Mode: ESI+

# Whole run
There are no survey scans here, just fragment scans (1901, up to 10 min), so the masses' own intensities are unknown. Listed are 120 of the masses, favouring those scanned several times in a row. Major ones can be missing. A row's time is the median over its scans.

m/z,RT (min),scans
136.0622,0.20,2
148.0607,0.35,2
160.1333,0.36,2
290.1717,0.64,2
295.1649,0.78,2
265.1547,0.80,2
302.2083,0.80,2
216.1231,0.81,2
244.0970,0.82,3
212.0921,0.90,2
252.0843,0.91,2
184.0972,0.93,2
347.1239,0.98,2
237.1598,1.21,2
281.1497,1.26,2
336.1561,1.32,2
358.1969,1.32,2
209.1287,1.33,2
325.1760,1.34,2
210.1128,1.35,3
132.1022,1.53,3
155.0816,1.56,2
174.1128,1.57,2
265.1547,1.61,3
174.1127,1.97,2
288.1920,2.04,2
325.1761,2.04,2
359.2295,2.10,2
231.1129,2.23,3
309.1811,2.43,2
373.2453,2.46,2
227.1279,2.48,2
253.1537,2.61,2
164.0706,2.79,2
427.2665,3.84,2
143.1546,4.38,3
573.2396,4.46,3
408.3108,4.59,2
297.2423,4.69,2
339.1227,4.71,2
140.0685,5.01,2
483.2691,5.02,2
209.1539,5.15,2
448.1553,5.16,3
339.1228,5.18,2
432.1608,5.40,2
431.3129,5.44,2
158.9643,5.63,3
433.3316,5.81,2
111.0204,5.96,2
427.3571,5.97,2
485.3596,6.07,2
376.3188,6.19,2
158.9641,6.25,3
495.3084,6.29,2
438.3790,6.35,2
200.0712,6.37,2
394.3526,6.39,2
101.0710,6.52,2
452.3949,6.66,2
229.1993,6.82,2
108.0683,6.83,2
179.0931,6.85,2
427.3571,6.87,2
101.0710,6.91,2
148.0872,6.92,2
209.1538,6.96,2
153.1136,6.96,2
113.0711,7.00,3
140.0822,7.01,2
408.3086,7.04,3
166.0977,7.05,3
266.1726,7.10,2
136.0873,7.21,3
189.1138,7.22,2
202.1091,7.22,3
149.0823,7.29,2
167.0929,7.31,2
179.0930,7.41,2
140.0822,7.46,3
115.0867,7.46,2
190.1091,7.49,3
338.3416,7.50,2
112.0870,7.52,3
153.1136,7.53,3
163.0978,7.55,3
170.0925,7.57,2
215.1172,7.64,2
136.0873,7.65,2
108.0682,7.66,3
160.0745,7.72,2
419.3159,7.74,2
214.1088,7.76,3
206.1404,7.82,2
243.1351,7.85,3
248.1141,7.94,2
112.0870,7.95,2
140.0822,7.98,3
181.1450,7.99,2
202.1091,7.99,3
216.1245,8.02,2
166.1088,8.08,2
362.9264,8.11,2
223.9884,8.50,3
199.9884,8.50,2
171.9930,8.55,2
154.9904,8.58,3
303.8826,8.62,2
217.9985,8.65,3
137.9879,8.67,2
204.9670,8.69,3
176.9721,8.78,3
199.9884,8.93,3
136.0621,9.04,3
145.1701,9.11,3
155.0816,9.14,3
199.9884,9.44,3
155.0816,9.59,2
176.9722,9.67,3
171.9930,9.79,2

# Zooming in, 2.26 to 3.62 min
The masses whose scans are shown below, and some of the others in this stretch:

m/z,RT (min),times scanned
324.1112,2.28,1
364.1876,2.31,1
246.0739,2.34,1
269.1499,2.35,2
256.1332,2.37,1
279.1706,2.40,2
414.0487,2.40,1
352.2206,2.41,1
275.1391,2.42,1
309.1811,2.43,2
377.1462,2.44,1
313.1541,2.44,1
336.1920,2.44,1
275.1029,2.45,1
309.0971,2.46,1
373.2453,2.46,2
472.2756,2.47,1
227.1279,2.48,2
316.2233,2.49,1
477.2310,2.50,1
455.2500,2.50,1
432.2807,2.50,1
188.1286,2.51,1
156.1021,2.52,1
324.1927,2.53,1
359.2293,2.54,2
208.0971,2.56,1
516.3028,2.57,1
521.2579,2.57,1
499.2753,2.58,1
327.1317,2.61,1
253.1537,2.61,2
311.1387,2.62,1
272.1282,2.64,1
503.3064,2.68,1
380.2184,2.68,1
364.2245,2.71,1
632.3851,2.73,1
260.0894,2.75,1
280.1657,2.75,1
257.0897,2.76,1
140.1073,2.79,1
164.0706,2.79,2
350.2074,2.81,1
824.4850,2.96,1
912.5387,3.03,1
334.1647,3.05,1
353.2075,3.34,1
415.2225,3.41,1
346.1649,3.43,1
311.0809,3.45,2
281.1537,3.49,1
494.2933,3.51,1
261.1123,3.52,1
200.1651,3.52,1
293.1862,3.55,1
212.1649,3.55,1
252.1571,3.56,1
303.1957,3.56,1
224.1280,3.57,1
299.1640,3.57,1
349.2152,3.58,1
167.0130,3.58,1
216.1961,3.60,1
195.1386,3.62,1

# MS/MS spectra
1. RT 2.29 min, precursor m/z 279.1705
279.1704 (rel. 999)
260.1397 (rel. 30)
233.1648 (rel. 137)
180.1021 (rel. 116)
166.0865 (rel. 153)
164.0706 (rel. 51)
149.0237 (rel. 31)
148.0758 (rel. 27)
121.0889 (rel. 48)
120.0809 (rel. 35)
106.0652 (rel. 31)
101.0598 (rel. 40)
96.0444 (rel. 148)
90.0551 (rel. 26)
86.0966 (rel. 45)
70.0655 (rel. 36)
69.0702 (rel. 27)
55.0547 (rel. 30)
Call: The ion is C15H23N2O3+. Class: Carboxylic acids and derivatives.
Annotated peaks:
- 55.0547 C4H7+
- 69.0702 C5H9+
- 70.0655 C4H8N+
- 86.0966 C5H12N+
- 90.0551 C3H8NO2+
- 96.0444 C5H6NO+
- 101.0598 C5H9O2+
- 106.0652 C7H8N+
- 120.0809 C8H10N+
- 121.0889 C8H11N+•
- 148.0758 C9H10NO+
- 149.0237 C8H5O3+
- 164.0706 C9H10NO2+
- 166.0865 C9H12NO2+
- 180.1021 C10H14NO2+ loss of C5H9NO
- 233.1648 C14H21N2O+ loss of CH2O2
- 279.1704 precursor

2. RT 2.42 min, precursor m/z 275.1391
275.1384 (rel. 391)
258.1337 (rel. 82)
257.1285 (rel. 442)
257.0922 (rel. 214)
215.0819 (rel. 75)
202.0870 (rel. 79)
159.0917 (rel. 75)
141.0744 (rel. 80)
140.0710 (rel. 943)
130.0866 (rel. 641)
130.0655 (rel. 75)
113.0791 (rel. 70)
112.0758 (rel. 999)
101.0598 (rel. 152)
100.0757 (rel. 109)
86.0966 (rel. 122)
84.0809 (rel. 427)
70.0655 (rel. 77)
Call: Ion C15H19N2O3+, likely [M+H]+ of C15H18N2O3; structure open.
Annotated peaks:
- 70.0655 C4H8N+
- 84.0809 C5H10N+
- 86.0966 C5H12N+
- 100.0757 C5H10NO+
- 101.0598 C5H9O2+
- 112.0758 C6H10NO+
- 130.0655 C9H8N+
- 130.0866 C6H12NO2+
- 140.0710 C7H10NO2+
- 159.0917 C10H11N2+
- 202.0870 C12H12NO2+ loss of C3H7NO
- 215.0819 C12H11N2O2+ loss of C3H8O
- 257.1285 C15H17N2O2+ loss of H2O
- 275.1384 precursor

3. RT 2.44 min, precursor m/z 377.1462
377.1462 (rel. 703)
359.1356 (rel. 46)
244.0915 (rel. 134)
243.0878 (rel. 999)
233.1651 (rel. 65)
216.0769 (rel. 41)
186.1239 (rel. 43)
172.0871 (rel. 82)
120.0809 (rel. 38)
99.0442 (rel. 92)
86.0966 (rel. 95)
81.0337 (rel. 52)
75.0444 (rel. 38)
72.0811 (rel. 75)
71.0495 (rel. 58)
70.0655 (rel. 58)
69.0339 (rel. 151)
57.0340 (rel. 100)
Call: C17H20N4O6, [M+H]+: Riboflavin or an isomer (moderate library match). Cc1cc2nc3c(O)nc(=O)nc-3n(CC(O)C(O)C(O)CO)c2cc1C. Class: Organoheterocyclic compounds / Pteridines and derivatives.
Annotated peaks:
- 57.0340 C3H5O+
- 69.0339 C4H5O+
- 71.0495 C4H7O+
- 75.0444 C3H7O2+
- 81.0337 C5H5O+
- 99.0442 C5H7O2+
- 172.0871 C10H10N3+
- 216.0769 C11H10N3O2+
- 243.0878 C12H11N4O2+
- 359.1356 C17H19N4O5+ loss of H2O
- 377.1462 precursor

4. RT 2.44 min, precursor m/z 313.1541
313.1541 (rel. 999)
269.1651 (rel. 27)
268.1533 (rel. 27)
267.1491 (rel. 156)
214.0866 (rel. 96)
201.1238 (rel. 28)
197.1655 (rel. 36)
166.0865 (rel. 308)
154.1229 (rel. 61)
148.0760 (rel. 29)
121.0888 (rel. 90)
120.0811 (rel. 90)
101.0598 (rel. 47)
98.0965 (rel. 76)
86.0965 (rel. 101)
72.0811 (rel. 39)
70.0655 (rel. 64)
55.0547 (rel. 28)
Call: Ion C18H21N2O3+, likely [M+H]+ of C18H20N2O3; structure open. Class: Carboxylic acids and derivatives.
Annotated peaks:
- 55.0547 C4H7+
- 70.0655 C4H8N+
- 72.0811 C4H10N+
- 86.0965 C5H12N+
- 98.0965 C6H12N+
- 101.0598 C5H9O2+
- 120.0811 C8H10N+
- 121.0888 C8H11N+•
- 148.0760 C9H10NO+
- 154.1229 C9H16NO+
- 166.0865 C9H12NO2+
- 214.0866 C13H12NO2+ loss of C5H9NO
- 267.1491 C17H19N2O+ loss of CH2O2
- 269.1651 C17H21N2O+ loss of CO2
- 313.1541 precursor
Candidates for C18H20N2O3 [M+H]+, with the chance of each:
- Phe-Phe, NC(Cc1ccccc1)C(=O)NC(Cc1ccccc1)C(=O)O: 14%
- not listed: 86%

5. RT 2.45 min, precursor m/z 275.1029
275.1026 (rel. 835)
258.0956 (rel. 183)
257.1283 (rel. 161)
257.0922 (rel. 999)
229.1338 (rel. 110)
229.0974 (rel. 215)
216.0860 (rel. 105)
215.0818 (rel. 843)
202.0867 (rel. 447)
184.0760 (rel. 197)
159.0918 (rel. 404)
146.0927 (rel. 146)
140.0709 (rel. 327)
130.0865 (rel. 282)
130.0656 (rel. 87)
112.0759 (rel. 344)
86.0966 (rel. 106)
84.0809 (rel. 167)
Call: Ion C14H15N2O4+, likely [M+H]+ of C14H14N2O4; structure open.
Annotated peaks:
- 84.0809 C5H10N+
- 112.0759 C6H10NO+
- 130.0656 C9H8N+
- 140.0709 C7H10NO2+
- 159.0918 C10H11N2+
- 184.0760 C12H10NO+ loss of C2H5NO3
- 202.0867 C12H12NO2+ loss of C2H3NO2
- 215.0818 C12H11N2O2+ loss of C2H4O2
- 229.0974 C13H13N2O2+ loss of CH2O2
- 257.0922 C14H13N2O3+ loss of H2O
- 275.1026 precursor
Candidates for C14H14N2O4 [M+H]+, with the chance of each:
- O=C(O)CC1NC(C(=O)O)Cc2c1[nH]c1ccccc21 (in silico): 10%
- CC1(C(=O)O)NC(C(=O)O)Cc2c1[nH]c1ccccc21: 8%
- not listed: 82%

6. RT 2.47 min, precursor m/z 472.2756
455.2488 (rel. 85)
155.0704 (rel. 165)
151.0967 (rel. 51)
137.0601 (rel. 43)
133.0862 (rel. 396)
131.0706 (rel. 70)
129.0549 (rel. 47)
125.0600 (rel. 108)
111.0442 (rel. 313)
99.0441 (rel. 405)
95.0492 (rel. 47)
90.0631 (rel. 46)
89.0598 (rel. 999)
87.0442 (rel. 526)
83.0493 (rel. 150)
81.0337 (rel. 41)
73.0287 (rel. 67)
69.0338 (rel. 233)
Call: Ion C20H42NO11+, likely [M+NH4]+ of C20H38O11; structure open.
Annotated peaks:
- 69.0338 C4H5O+
- 73.0287 C3H5O2+
- 81.0337 C5H5O+
- 83.0493 C5H7O+
- 87.0442 C4H7O2+
- 89.0598 C4H9O2+
- 95.0492 C6H7O+
- 99.0441 C5H7O2+
- 111.0442 C6H7O2+
- 125.0600 C7H9O2+
- 129.0549 C6H9O3+
- 131.0706 C6H11O3+
- 133.0862 C6H13O3+
- 137.0601 C8H9O2+
- 151.0967 C6H15O4+
- 155.0704 C8H11O3+
- 455.2488 C20H39O11+ loss of NH3
Candidates for C20H38O11 [M+NH4]+, with the chance of each:
- OCCOCCOCCOCCOC1COC2C(OCCOCCOCCO)COC12 (in silico): 12%
- OCCOCCOCCOCCOC=COC=COCCOCCOCCOCCO (in silico): 3%
- not listed: 85%

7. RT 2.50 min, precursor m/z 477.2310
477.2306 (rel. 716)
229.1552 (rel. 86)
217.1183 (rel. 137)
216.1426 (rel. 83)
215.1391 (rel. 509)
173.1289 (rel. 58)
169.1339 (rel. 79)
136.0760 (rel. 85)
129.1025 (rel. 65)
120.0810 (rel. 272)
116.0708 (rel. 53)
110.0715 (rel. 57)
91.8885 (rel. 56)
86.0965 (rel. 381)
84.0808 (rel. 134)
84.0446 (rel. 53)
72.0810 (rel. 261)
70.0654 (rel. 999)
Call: Comes out with scan 6, and together they fit one molecule, C20H38O11, as [M+NH4]+ there and [M+Na]+ here. Going by this scan only: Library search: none. No confident formula. By mass alone: 173.1289 C8H17N2O2+, 169.1339 C9H17N2O+, 136.0760 C8H10NO+, 129.1025 C6H13N2O+, 120.0810 C8H10N+, 116.0708 C5H10NO2+, 110.0715 C5H8N3+, 86.0965 C5H12N+, 84.0808 C5H10N+, 84.0446 C4H6NO+, 72.0810 C4H10N+, 70.0654 C4H8N+.

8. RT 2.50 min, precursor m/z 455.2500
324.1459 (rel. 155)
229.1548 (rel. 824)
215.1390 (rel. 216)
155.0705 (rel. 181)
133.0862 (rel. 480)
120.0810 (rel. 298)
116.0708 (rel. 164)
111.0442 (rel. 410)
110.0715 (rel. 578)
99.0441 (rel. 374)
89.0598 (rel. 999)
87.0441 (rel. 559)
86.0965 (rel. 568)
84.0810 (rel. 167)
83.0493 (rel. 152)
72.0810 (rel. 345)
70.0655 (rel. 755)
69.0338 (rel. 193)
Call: Comes out with scan 6, and together they fit one molecule, C20H38O11, as [M+NH4]+ there and [M+H]+ here. Going by this scan only: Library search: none. Tentative formulas, best first: C21H35N4O7+, score 0.53. If right, neutral C21H34N4O7, [M+H]+. If C21H35N4O7+: assigned product ions: 229.1548 C11H21N2O3+, 215.1390 C10H19N2O3+, 155.0705 C8H11O3+, 133.0862 C6H13O3+, 120.0810 C8H10N+, 116.0708 C5H10NO2+, 111.0442 C6H7O2+, 110.0715 C5H8N3+, 99.0441 C5H7O2+, 89.0598 C4H9O2+, 87.0441 C4H7O2+, 86.0965 C5H12N+, 84.0810 C5H10N+, 83.0493 C5H7O+, 72.0810 C4H10N+, 70.0655 C4H8N+, 69.0338 C4H5O+.

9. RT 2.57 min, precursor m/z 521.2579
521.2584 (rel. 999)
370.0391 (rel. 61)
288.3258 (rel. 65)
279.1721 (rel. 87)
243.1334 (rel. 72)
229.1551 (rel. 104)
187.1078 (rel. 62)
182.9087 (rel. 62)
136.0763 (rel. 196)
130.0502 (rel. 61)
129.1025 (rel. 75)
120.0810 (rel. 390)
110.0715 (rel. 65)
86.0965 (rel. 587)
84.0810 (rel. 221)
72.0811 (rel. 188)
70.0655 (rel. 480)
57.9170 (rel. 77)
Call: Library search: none. No confident formula. By mass alone: 136.0763 C8H10NO+, 130.0502 C5H8NO3+, 129.1025 C6H13N2O+, 120.0810 C8H10N+, 110.0715 C5H8N3+, 86.0965 C5H12N+, 84.0810 C5H10N+, 72.0811 C4H10N+, 70.0655 C4H8N+.

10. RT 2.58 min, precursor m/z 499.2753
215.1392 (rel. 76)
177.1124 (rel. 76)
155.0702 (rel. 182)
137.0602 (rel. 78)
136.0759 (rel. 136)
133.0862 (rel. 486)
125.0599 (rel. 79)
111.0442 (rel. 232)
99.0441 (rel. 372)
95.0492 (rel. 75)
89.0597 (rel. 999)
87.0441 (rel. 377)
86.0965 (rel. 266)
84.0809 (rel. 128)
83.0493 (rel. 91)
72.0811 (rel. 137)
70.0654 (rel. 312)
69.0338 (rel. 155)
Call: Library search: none. No confident formula. By mass alone: 155.0702 C8H11O3+, 137.0602 C8H9O2+, 136.0759 C8H10NO+, 133.0862 C6H13O3+, 125.0599 C7H9O2+, 111.0442 C6H7O2+, 99.0441 C5H7O2+, 95.0492 C6H7O+, 89.0597 C4H9O2+, 87.0441 C4H7O2+, 86.0965 C5H12N+, 84.0809 C5H10N+, 83.0493 C5H7O+, 72.0811 C4H10N+, 70.0654 C4H8N+, 69.0338 C4H5O+.

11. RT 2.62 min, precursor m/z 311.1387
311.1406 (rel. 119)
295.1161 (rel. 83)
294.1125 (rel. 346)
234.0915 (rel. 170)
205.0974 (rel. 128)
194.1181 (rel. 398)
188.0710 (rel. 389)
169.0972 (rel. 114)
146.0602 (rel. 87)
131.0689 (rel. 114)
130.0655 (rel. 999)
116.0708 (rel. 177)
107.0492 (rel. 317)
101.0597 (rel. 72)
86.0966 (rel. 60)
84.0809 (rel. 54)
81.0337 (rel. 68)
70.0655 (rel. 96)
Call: The ion is C18H19N2O3+.
Annotated peaks:
- 70.0655 C4H8N+
- 81.0337 C5H5O+
- 84.0809 C5H10N+
- 86.0966 C5H12N+
- 101.0597 C5H9O2+
- 107.0492 C7H7O+
- 116.0708 C5H10NO2+
- 130.0655 C9H8N+
- 146.0602 C9H8NO+
- 169.0972 C8H13N2O2+
- 188.0710 C11H10NO2+
- 205.0974 C11H13N2O2+
- 234.0915 C16H12NO+ loss of C2H7NO2
- 294.1125 C18H16NO3+ loss of NH3
- 311.1406 precursor

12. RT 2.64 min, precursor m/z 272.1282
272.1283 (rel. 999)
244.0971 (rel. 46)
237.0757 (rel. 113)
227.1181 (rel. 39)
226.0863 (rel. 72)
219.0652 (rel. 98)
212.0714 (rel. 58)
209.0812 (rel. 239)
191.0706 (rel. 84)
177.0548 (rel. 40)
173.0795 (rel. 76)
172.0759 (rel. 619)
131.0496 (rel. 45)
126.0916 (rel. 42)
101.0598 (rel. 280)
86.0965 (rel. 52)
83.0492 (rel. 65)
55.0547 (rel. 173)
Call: The ion is C16H18NO3+.
Annotated peaks:
- 55.0547 C4H7+
- 83.0492 C5H7O+
- 86.0965 C5H12N+
- 101.0598 C5H9O2+
- 126.0916 C7H12NO+
- 131.0496 C9H7O+
- 172.0759 C11H10NO+
- 177.0548 C10H9O3+ loss of C6H9N
- 191.0706 C11H11O3+ loss of C5H7N
- 212.0714 C13H10NO2+ loss of C3H8O
- 226.0863 C14H12NO2+ loss of C2H6O
- 244.0971 C14H14NO3+ loss of C2H4
- 272.1283 precursor

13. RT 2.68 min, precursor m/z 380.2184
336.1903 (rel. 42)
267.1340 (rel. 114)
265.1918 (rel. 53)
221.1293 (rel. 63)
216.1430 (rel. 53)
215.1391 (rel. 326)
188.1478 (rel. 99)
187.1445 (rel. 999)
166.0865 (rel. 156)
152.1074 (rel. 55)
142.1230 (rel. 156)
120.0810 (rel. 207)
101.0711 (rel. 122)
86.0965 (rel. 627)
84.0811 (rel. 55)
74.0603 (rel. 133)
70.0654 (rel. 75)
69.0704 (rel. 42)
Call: Ion C19H30N3O5+, likely [M+H]+ of C19H29N3O5; structure open. Class: Polypeptides.
Annotated peaks:
- 69.0704 C5H9+
- 70.0654 C4H8N+
- 74.0603 C3H8NO+
- 84.0811 C5H10N+
- 86.0965 C5H12N+
- 101.0711 C4H9N2O+
- 120.0810 C8H10N+
- 142.1230 C8H16NO+
- 152.1074 C9H14NO+
- 166.0865 C9H12NO2+
- 187.1445 C9H19N2O2+
- 215.1391 C10H19N2O3+
- 221.1293 C12H17N2O2+
- 265.1918 C15H25N2O2+
- 267.1340 C13H19N2O4+
Candidates for C19H29N3O5 [M+H]+, with the chance of each:
- Thr-Ile-Phe, CCC(C)C(NC(=O)C(N)C(C)O)C(=O)NC(Cc1ccccc1)C(=O)O: 44%
- Thr-Leu-Phe, CC(C)CC(NC(=O)C(N)C(C)O)C(=O)NC(Cc1ccccc1)C(=O)O: 7%
- not listed: 49%

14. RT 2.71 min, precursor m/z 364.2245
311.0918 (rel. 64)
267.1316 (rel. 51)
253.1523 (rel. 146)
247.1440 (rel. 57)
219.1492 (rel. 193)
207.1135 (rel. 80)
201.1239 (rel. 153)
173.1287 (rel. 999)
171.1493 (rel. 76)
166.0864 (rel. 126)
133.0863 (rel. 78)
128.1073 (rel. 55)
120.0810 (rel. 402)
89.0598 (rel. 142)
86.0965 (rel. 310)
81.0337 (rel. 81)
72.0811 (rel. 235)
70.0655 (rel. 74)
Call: Ion C19H30N3O4+, likely [M+H]+ of C19H29N3O4; structure open. Class: Polypeptides.
Annotated peaks:
- 70.0655 C4H8N+
- 72.0811 C4H10N+
- 81.0337 C5H5O+
- 86.0965 C5H12N+
- 120.0810 C8H10N+
- 128.1073 C7H14NO+
- 166.0864 C9H12NO2+
- 171.1493 C9H19N2O+
- 173.1287 C8H17N2O2+
- 201.1239 C9H17N2O3+
- 207.1135 C11H15N2O2+
- 219.1492 C13H19N2O+
- 247.1440 C14H19N2O2+
Candidates for C19H29N3O4 [M+H]+, with the chance of each:
- Val-Val-Phe, CC(C)C(N)C(=O)NC(C(=O)NC(Cc1ccccc1)C(=O)O)C(C)C: 9%
- Val-Phe-Val, CC(C)C(N)C(=O)NC(Cc1ccccc1)C(=O)NC(C(=O)O)C(C)C: 4%
- not listed: 87%

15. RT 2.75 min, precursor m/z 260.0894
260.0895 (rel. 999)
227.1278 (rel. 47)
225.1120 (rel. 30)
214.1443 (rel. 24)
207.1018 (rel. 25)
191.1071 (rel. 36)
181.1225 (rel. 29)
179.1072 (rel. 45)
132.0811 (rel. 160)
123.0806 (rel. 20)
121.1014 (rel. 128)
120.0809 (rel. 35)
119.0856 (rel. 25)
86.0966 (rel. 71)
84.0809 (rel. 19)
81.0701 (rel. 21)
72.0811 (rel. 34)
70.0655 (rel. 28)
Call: Ion C12H15NNaO4+, likely [M+Na]+ of C12H15NO4; structure open. This ion alone may not settle the call.
Annotated peaks:
- 70.0655 C4H8N+
- 72.0811 C4H10N+
- 81.0701 C6H9+
- 84.0809 C5H10N+
- 86.0966 C5H12N+
- 119.0856 C9H11+
- 120.0809 C8H10N+
- 121.1014 C9H13+
- 123.0806 C8H11O+
- 132.0811 C9H10N+
- 179.1072 C11H15O2+ loss of CNNaO2
- 191.1071 C12H15O2+ loss of NNaO2
- 207.1018 C12H15O3+ loss of NNaO
- 260.0895 precursor

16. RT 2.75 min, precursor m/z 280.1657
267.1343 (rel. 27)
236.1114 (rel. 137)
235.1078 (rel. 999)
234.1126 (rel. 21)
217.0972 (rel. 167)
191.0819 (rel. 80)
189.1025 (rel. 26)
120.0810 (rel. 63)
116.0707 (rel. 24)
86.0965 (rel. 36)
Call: Tentative composition C14H22N3O3+.
Annotated peaks:
- 120.0810 C8H10N+
- 191.0819 C10H11N2O2+ loss of C4H11NO
- 217.0972 C12H13N2O2+
- 235.1078 C12H15N2O3+ loss of C2H7N

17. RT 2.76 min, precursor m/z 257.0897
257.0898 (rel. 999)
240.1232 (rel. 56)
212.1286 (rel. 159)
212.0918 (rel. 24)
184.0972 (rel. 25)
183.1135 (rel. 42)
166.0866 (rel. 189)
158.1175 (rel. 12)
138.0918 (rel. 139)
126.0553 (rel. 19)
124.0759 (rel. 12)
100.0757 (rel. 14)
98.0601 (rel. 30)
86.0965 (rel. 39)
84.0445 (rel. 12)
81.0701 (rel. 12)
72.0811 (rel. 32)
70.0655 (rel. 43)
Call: The ion is C12H14N2NaO3+. This ion alone may not settle the call.
Annotated peaks:
- 70.0655 C4H8N+
- 72.0811 C4H10N+
- 81.0701 C6H9+
- 84.0445 C4H6NO+
- 98.0601 C5H8NO+
- 100.0757 C5H10NO+
- 124.0759 C7H10NO+
- 126.0553 C6H8NO2+
- 138.0918 C8H12NO+
- 166.0866 C9H12NO2+ loss of C3H2NNaO
- 212.0918 C11H13N2NaO+•
- 257.0898 precursor

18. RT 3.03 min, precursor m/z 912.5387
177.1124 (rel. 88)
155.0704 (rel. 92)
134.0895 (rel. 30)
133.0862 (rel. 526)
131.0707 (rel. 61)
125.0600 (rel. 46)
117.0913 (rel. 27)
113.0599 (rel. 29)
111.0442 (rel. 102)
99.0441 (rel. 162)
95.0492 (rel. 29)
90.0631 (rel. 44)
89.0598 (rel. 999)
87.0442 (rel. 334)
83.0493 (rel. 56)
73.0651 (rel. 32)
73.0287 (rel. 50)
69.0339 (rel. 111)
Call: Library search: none. No confident formula. By mass alone: 155.0704 C8H11O3+, 133.0862 C6H13O3+, 131.0707 C6H11O3+, 111.0442 C6H7O2+, 99.0441 C5H7O2+, 89.0598 C4H9O2+, 87.0442 C4H7O2+, 83.0493 C5H7O+, 73.0287 C3H5O2+, 69.0339 C4H5O+.

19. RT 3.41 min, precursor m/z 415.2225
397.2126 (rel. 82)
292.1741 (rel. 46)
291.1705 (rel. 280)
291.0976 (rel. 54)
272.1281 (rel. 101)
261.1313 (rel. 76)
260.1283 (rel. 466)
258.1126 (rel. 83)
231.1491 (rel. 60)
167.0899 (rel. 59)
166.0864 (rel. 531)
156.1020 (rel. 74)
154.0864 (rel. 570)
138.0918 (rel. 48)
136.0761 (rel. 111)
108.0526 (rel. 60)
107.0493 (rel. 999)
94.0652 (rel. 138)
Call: Ion C23H31N2O5+, likely [M+H]+ of C23H30N2O5; structure open.
Annotated peaks:
- 94.0652 C6H8N+
- 107.0493 C7H7O+
- 136.0761 C8H10NO+
- 138.0918 C8H12NO+
- 154.0864 C8H12NO2+
- 156.1020 C8H14NO2+
- 166.0864 C9H12NO2+
- 231.1491 C14H19N2O+
- 258.1126 C15H16NO3+
- 260.1283 C15H18NO3+
- 272.1281 C16H18NO3+
- 291.0976 C14H15N2O5+
- 291.1705 C16H23N2O3+
- 397.2126 C23H29N2O4+ loss of H2O

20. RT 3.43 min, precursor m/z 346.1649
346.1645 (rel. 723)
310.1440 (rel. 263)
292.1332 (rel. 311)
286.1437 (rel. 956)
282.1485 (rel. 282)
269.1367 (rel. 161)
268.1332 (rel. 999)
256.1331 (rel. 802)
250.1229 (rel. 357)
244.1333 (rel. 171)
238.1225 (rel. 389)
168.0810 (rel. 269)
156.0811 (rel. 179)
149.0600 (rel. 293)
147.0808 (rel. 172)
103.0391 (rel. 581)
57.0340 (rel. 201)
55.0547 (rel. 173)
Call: Ion C19H24NO5+, likely [M+H]+ of C19H23NO5; structure open.
Annotated peaks:
- 55.0547 C4H7+
- 57.0340 C3H5O+
- 103.0391 C4H7O3+
- 147.0808 C10H11O+
- 149.0600 C9H9O2+
- 156.0811 C11H10N+
- 168.0810 C12H10N+
- 238.1225 C16H16NO+
- 244.1333 C15H18NO2+
- 250.1229 C17H16NO+
- 256.1331 C16H18NO2+ loss of C3H6O3
- 268.1332 C17H18NO2+ loss of C2H6O3
- 282.1485 C18H20NO2+ loss of CH2O2 + H2O
- 286.1437 C17H20NO3+ loss of C2H4O2
- 292.1332 C19H18NO2+ loss of 3 H2O
- 310.1440 C19H20NO3+ loss of 2 H2O
- 346.1645 precursor

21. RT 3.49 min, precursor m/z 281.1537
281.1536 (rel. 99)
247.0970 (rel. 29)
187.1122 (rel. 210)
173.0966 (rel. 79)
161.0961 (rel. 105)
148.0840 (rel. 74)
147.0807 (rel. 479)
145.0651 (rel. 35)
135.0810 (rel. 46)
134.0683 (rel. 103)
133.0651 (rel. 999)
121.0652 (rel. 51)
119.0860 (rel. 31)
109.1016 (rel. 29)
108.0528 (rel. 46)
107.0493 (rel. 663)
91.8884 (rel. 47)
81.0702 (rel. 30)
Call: The ion is C19H21O2+.
Annotated peaks:
- 107.0493 C7H7O+
- 121.0652 C8H9O+
- 133.0651 C9H9O+
- 135.0810 C9H11O+
- 147.0807 C10H11O+
- 161.0961 C11H13O+
- 173.0966 C12H13O+
- 187.1122 C13H15O+ loss of C6H6O
- 281.1536 precursor

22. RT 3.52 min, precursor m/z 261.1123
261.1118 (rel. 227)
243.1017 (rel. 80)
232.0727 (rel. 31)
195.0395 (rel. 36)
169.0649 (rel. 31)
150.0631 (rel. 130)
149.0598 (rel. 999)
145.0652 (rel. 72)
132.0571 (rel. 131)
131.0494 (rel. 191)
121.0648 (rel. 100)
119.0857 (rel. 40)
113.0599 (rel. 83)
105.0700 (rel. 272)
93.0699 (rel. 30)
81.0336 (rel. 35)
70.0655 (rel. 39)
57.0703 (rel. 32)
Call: The ion is C15H17O4+. Class: Prenol lipids.
Annotated peaks:
- 105.0700 C8H9+
- 113.0599 C6H9O2+
- 121.0648 C8H9O+
- 131.0494 C9H7O+
- 132.0571 C9H8O+•
- 145.0652 C10H9O+
- 149.0598 C9H9O2+
- 243.1017 C15H15O3+ loss of H2O
- 261.1118 precursor

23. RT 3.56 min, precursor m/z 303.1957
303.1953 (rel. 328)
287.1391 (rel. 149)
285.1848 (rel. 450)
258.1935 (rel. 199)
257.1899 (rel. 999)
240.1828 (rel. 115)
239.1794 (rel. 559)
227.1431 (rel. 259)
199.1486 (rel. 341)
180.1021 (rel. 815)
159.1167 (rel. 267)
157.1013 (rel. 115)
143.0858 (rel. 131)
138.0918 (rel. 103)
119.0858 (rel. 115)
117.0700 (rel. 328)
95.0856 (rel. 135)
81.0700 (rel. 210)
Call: The ion is C19H27O3+.
Annotated peaks:
- 81.0700 C6H9+
- 95.0856 C7H11+
- 117.0700 C9H9+
- 119.0858 C9H11+
- 143.0858 C11H11+
- 157.1013 C12H13+
- 159.1167 C12H15+
- 199.1486 C15H19+
- 227.1431 C16H19O+ loss of C3H8O2
- 239.1794 C18H23+ loss of CH2O2 + H2O
- 257.1899 C18H25O+ loss of CH2O2
- 285.1848 C19H25O2+ loss of H2O
- 303.1953 precursor

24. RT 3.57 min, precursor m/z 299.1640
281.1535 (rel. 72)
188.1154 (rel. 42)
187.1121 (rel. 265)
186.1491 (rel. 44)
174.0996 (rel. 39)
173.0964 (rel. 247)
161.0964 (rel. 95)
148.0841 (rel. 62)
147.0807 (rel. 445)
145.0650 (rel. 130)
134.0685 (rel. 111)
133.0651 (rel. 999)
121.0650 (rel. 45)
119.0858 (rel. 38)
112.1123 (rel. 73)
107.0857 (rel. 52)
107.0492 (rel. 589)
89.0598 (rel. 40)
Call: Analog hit: Enterodiol | OCC(Cc1cccc(O)c1)C(CO)Cc1cccc(O)c1 | [M+H-H2O]+ | delta +14.0157 | +CH2. (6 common, 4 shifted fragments) That gives C19H23O3+. The scaffold is a hypothesis.
Annotated peaks:
- 107.0492 C7H7O+
- 119.0858 C9H11+
- 121.0650 C8H9O+
- 133.0651 C9H9O+
- 145.0650 C10H9O+
- 147.0807 C10H11O+
- 161.0964 C11H13O+
- 173.0964 C12H13O+
- 187.1121 C13H15O+
- 281.1535 C19H21O2+ loss of H2O

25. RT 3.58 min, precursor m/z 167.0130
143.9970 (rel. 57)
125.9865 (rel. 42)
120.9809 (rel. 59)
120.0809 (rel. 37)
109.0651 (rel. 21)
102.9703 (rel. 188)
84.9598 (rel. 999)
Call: Reads as inorganic or metal-containing ion.

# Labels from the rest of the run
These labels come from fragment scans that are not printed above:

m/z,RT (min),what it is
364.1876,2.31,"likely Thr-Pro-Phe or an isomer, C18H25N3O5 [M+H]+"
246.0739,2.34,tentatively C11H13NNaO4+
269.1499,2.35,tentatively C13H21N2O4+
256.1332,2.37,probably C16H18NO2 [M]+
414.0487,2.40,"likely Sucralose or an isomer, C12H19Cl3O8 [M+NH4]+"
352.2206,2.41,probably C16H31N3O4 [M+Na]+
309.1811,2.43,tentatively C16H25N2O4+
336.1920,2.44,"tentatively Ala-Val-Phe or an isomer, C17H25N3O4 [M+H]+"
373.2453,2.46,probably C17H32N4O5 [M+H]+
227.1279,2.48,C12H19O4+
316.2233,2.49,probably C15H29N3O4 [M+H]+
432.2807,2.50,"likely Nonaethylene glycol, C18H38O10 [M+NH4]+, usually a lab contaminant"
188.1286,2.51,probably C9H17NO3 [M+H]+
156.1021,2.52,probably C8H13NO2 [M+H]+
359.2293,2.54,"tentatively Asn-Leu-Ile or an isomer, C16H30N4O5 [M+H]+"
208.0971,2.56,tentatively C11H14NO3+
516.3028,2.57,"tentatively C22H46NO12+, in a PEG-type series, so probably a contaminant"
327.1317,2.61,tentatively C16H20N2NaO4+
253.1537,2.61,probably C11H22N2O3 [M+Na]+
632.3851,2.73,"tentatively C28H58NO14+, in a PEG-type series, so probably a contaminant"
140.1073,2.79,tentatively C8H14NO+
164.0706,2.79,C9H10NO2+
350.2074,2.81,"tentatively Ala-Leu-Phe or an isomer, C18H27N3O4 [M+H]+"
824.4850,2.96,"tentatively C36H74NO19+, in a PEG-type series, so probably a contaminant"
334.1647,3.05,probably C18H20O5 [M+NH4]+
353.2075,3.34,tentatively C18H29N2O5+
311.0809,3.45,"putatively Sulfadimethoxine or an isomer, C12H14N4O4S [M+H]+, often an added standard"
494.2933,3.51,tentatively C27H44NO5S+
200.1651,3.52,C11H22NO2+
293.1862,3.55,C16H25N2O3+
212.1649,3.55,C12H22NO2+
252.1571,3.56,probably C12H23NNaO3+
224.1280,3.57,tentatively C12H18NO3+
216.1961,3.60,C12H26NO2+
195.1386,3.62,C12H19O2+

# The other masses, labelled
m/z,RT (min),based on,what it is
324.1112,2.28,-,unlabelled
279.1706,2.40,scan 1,C15H23N2O3+
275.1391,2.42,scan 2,probably C15H18N2O3 [M+H]+
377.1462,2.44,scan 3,"tentatively Riboflavin or an isomer, C17H20N4O6 [M+H]+"
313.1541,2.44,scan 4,probably C18H20N2O3 [M+H]+
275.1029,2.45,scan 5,probably C14H14N2O4 [M+H]+
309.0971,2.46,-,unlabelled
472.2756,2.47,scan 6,"probably C20H38O11 [M+NH4]+, in a PEG-type series, so probably a contaminant"
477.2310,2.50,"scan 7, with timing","probably [M+Na]+ of the molecule that gives 472.2756 (C20H38O11), in a PEG-type series, so probably a contaminant"
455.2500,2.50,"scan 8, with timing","probably [M+H]+ of the molecule that gives 472.2756 (C20H38O11), in a PEG-type series, so probably a contaminant"
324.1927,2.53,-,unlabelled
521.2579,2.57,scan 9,unlabelled
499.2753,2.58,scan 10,unlabelled
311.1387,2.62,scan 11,C18H19N2O3+
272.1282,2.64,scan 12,C16H18NO3+
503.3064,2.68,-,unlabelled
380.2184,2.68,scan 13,probably C19H29N3O5 [M+H]+
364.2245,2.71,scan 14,probably C19H29N3O4 [M+H]+
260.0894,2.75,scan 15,probably C12H15NO4 [M+Na]+
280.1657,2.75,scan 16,tentatively C14H22N3O3+
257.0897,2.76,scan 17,probably C12H14N2NaO3+
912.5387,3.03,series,"probably a PEG-type polymer or detergent, in a series 44.026 Da apart in neutral mass"
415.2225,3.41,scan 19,probably C23H30N2O5 [M+H]+
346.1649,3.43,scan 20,probably C19H23NO5 [M+H]+
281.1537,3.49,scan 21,C19H21O2+
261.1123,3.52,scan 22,C15H17O4+
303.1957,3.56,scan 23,C19H27O3+
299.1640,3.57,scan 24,C19H23O3+
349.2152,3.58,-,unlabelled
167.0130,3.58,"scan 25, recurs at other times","probably an inorganic or metal-containing ion (perhaps background, or a peak's tail)"

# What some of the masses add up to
- At 2.47 min, 3 masses probably come from one molecule, C20H38O11, in a PEG-type series, so probably a contaminant: 472.2756 [M+NH4]+, 455.2500 [M+H]+ and 477.2310 [M+Na]+.